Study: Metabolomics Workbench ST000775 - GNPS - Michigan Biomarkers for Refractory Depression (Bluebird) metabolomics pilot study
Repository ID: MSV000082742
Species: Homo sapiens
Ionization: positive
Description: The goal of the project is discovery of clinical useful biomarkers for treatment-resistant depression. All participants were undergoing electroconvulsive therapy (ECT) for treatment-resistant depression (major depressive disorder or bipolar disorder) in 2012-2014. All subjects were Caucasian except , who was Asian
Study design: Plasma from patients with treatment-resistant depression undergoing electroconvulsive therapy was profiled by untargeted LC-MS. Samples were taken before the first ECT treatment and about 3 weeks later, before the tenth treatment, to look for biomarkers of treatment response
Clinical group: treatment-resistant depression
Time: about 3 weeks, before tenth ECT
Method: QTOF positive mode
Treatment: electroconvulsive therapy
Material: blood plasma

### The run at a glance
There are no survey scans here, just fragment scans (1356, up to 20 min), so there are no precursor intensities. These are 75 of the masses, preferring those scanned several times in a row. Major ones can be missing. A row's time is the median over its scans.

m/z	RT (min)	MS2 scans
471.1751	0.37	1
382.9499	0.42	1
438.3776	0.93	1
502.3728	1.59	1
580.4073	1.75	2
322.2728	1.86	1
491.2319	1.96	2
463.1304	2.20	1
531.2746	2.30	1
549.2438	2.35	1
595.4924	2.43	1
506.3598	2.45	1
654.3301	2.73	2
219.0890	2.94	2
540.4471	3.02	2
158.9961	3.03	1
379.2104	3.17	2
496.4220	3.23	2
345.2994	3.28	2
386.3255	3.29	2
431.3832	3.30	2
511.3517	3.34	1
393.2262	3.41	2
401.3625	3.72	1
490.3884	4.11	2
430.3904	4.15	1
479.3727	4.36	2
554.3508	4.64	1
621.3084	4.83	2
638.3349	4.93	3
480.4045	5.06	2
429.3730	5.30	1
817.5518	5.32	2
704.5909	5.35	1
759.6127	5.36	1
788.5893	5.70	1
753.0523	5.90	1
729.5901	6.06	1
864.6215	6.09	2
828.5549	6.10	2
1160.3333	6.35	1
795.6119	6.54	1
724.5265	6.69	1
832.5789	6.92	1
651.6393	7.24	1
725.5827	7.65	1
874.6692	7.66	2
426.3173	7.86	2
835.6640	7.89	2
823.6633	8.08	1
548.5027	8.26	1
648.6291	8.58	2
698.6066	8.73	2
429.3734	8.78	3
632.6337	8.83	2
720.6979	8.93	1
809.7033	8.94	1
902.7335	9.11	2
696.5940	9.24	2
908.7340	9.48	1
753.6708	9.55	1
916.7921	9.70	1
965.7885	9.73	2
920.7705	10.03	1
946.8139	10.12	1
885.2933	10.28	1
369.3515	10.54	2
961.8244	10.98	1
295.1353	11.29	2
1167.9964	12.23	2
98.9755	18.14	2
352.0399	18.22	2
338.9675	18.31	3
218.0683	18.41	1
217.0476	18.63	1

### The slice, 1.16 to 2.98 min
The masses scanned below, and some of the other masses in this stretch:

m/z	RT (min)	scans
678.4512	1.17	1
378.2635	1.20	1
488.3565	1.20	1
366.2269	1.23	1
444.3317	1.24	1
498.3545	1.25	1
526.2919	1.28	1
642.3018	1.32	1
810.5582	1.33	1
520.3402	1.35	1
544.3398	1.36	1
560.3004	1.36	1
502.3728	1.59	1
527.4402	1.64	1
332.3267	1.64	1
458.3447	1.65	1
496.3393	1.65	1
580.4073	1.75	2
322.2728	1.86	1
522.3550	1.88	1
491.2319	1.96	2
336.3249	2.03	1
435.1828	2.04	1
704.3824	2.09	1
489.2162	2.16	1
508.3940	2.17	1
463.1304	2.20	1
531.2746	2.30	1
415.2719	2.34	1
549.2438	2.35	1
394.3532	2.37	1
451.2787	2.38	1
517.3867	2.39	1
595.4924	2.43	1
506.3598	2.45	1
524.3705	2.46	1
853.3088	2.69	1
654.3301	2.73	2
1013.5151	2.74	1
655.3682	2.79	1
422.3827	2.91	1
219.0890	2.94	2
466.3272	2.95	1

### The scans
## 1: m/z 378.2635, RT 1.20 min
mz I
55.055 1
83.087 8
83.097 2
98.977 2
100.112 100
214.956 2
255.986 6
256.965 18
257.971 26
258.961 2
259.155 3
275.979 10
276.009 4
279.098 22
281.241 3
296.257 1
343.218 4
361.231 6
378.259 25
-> C22H36NO4+; most likely C22H35NO4 as [M+H]+. No structure assigned. Estimated probability 0.79. Class: Benzene and substituted derivatives. A better scan would help confirm this.
Peak assignments:
- m/z 100.112 C6H14N+
- m/z 83.087 C6H11+
Structure candidates for C22H35NO4 [M+H]+, most likely first:
- CCCCCCCCOC(=O)c1ccccc1C(=O)OCCN(CC)CC, p=14%
- none of these, p=86%

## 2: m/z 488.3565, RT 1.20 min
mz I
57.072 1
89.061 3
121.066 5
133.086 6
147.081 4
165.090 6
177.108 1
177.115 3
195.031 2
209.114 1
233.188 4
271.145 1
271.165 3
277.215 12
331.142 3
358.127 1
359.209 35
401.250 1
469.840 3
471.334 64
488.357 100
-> [M+NH4]+ of C26H46O7, probably CC(C)(C)CC(C)(C)c1ccc(OCCOCCOCCOCCOCCOCCO)cc1. Estimated probability 0.77. Class: Benzene and substituted derivatives.
Peak assignments:
- m/z 488.357 C26H50NO7+ precursor
- m/z 471.334 C26H47O7+ (loss of NH3)
- m/z 359.209 C18H31O7+
- m/z 147.081 C10H11O+
- m/z 121.066 C8H9O+
Structure candidates for C26H46O7 [M+NH4]+, most likely first:
- CC(C)(C)CC(C)(C)c1ccc(OCCOCCOCCOCCOCCOCCO)cc1, p=77%
- none of these, p=23%

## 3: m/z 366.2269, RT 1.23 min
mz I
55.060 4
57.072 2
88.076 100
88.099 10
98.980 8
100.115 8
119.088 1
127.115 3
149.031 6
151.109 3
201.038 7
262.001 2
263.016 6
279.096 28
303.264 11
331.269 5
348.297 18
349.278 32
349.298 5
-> C20H32NO5+; most likely C20H31NO5 as [M+H]+. No structure assigned. Estimated probability 0.89. Class: Benzene and substituted derivatives. A better scan would help confirm this.
Peak assignments:
- m/z 88.076 C4H10NO+

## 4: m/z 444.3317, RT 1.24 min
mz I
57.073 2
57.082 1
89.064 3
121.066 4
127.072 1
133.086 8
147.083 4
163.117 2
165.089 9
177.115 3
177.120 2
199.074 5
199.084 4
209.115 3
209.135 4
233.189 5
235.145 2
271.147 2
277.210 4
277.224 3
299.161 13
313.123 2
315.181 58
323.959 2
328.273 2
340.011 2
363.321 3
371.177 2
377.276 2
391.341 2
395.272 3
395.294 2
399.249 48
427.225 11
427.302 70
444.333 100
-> Ion formula C24H46NO6+; adduct and structure open. A better scan would help confirm this.

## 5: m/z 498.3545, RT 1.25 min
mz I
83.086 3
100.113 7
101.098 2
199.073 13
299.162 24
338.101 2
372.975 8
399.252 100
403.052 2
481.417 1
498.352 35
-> Candidate ion formulas, none certain: C24H53NO7P+, score 0.27. Fragments with one fitting formula: 100.113 C6H14N+.

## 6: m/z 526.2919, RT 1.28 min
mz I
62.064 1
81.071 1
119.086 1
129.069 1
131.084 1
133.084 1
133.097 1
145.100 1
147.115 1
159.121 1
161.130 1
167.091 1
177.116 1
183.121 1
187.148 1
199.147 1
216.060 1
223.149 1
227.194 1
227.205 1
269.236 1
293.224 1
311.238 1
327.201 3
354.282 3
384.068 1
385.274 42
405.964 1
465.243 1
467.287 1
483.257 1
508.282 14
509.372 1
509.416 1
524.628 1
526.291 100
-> LPE 22:6, C27H44NO7P, [M+H]+; lysophosphatidylethanolamine by its class-specific fragments. Double-bond position and branching are not determined.
Peak assignments:
- m/z 526.291 C27H45NO7P+ precursor
- m/z 508.282 C27H43NO6P+ (loss of H2O)
- m/z 385.274 C25H37O3+
- m/z 354.282 C24H36NO+

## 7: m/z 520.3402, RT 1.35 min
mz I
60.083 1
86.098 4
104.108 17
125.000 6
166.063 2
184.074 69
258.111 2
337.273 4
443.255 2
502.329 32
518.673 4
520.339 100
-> lysophosphatidylcholine; LPC 18:2; C26H50NO7P; [M+H]+. Double-bond position and branching are not determined.
Peak assignments:
- m/z 520.339 C26H51NO7P+ precursor
- m/z 502.329 C26H49NO6P+ (loss of H2O)
- m/z 337.273 C21H37O3+
- m/z 184.074 C5H15NO4P+
- m/z 125.000 C2H6O4P+
- m/z 104.108 C5H14NO+
- m/z 86.098 C5H12N+

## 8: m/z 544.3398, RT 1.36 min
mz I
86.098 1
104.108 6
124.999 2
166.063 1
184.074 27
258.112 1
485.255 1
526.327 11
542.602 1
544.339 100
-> LPC 20:4, C28H50NO7P, [M+H]+; lysophosphatidylcholine by its class-specific fragments. The chain is known only by its carbons and double bonds.
Peak assignments:
- m/z 544.339 C28H51NO7P+ precursor
- m/z 526.327 C28H49NO6P+ (loss of H2O)
- m/z 184.074 C5H15NO4P+
- m/z 124.999 C2H6O4P+
- m/z 104.108 C5H14NO+
- m/z 86.098 C5H12N+

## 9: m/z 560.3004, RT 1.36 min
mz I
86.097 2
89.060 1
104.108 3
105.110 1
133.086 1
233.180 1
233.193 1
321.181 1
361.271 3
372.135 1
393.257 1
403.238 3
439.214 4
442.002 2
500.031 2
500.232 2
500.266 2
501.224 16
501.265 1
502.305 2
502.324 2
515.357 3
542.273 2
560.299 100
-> Fragments with one fitting formula: 104.108 C5H14NO+, 86.097 C5H12N+.

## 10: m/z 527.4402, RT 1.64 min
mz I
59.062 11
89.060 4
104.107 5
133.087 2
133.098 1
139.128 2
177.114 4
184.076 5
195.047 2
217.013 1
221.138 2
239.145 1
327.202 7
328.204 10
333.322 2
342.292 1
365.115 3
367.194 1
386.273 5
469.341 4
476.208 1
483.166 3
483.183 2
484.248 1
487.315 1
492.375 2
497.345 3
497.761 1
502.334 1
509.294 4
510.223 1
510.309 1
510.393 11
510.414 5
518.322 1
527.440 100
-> Neutral losses: NH3 to 510.414. Fragments with one fitting formula: 104.107 C5H14NO+, 89.060 C4H9O2+, 59.062 C2H7N2+.

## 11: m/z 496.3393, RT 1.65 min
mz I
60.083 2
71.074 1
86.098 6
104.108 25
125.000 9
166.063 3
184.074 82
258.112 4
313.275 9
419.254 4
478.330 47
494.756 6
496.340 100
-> Lipid: LPC 16:0 (C24H50NO7P, [M+H]+).
Peak assignments:
- m/z 496.340 C24H51NO7P+ precursor
- m/z 478.330 C24H49NO6P+ (loss of H2O)
- m/z 419.254 C21H40O6P+
- m/z 313.275 C19H37O3+
- m/z 184.074 C5H15NO4P+
- m/z 125.000 C2H6O4P+

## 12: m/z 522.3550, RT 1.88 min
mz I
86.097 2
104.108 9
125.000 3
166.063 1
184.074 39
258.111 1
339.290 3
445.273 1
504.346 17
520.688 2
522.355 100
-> [M+H]+ of LPC 18:1, C26H52NO7P (rule-based lipid annotation).
Peak assignments:
- m/z 522.355 C26H53NO7P+ precursor
- m/z 504.346 C26H51NO6P+ (loss of H2O)
- m/z 339.290 C21H39O3+
- m/z 184.074 C5H15NO4P+
- m/z 125.000 C2H6O4P+
- m/z 104.108 C5H14NO+
- m/z 86.097 C5H12N+

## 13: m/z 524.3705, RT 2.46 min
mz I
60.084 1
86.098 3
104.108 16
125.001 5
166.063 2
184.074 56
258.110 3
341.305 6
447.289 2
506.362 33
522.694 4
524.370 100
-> lysophosphatidylcholine; LPC 18:0; C26H54NO7P; [M+H]+.
Peak assignments:
- m/z 524.370 C26H55NO7P+ precursor
- m/z 506.362 C26H53NO6P+ (loss of H2O)
- m/z 341.305 C21H41O3+
- m/z 258.110 C8H21NO6P+
- m/z 184.074 C5H15NO4P+
- m/z 125.001 C2H6O4P+
- m/z 104.108 C5H14NO+

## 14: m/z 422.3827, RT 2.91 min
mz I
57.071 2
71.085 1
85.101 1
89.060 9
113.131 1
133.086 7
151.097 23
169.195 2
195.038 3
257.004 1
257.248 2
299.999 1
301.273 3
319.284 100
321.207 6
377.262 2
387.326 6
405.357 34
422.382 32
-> C23H52NO5+; most likely C23H48O5 as [M+NH4]+. No structure assigned. Estimated probability 0.97. Class: Organooxygen compounds.
Peak assignments:
- m/z 422.382 C23H52NO5+ precursor
- m/z 405.357 C23H49O5+ (loss of NH3)
- m/z 319.284 C18H39O4+
- m/z 151.097 C6H15O4+

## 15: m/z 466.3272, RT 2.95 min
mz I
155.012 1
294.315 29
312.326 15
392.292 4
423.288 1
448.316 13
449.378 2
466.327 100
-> C23H49NO6P+; most likely C23H48NO6P as [M+H]+. No structure assigned. Estimated probability 0.98. Class: Glycerophospholipids.
Peak assignments:
- m/z 466.327 C23H49NO6P+ precursor
- m/z 423.288 C21H44O6P+ (loss of C2H5N)
- m/z 392.292 C20H43NO4P+ (loss of C3H6O2)
- m/z 312.326 C20H42NO+
- m/z 294.315 C20H40N+

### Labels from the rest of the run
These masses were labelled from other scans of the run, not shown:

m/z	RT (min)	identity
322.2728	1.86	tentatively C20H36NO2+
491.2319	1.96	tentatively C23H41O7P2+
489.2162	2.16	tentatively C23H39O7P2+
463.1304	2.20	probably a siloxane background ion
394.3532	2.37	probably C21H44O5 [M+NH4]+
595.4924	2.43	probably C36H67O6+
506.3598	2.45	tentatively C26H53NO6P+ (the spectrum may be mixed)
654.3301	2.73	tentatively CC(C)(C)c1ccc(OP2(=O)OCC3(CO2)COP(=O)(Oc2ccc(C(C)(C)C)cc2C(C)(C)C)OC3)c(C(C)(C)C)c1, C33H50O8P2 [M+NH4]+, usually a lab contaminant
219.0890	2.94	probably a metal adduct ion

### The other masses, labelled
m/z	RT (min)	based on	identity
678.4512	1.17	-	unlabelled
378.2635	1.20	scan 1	probably C22H35NO4 [M+H]+
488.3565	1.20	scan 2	likely CC(C)(C)CC(C)(C)c1ccc(OCCOCCOCCOCCOCCOCCO)cc1, C26H46O7 [M+NH4]+, usually a lab contaminant
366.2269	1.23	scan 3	probably C20H31NO5 [M+H]+
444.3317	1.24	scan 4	probably C24H46NO6+
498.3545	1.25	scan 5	unlabelled
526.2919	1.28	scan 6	LPE 22:6, C27H44NO7P [M+H]+
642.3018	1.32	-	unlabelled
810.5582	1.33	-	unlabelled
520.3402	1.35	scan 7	LPC 18:2, C26H50NO7P [M+H]+
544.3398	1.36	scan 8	LPC 20:4, C28H50NO7P [M+H]+
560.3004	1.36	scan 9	unlabelled
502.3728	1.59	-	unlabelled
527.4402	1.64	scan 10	unlabelled
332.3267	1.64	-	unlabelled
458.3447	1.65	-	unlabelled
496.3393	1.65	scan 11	LPC 16:0, C24H50NO7P [M+H]+
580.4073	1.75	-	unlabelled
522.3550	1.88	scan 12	LPC 18:1, C26H52NO7P [M+H]+
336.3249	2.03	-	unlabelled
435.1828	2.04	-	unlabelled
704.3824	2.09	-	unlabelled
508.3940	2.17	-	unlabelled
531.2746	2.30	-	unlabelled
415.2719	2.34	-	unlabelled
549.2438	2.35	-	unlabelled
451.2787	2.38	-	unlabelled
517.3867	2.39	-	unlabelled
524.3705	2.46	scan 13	LPC 18:0, C26H54NO7P [M+H]+
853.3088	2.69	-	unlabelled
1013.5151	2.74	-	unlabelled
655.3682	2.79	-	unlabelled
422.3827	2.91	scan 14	probably C23H48O5 [M+NH4]+
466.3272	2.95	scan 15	probably C23H48NO6P [M+H]+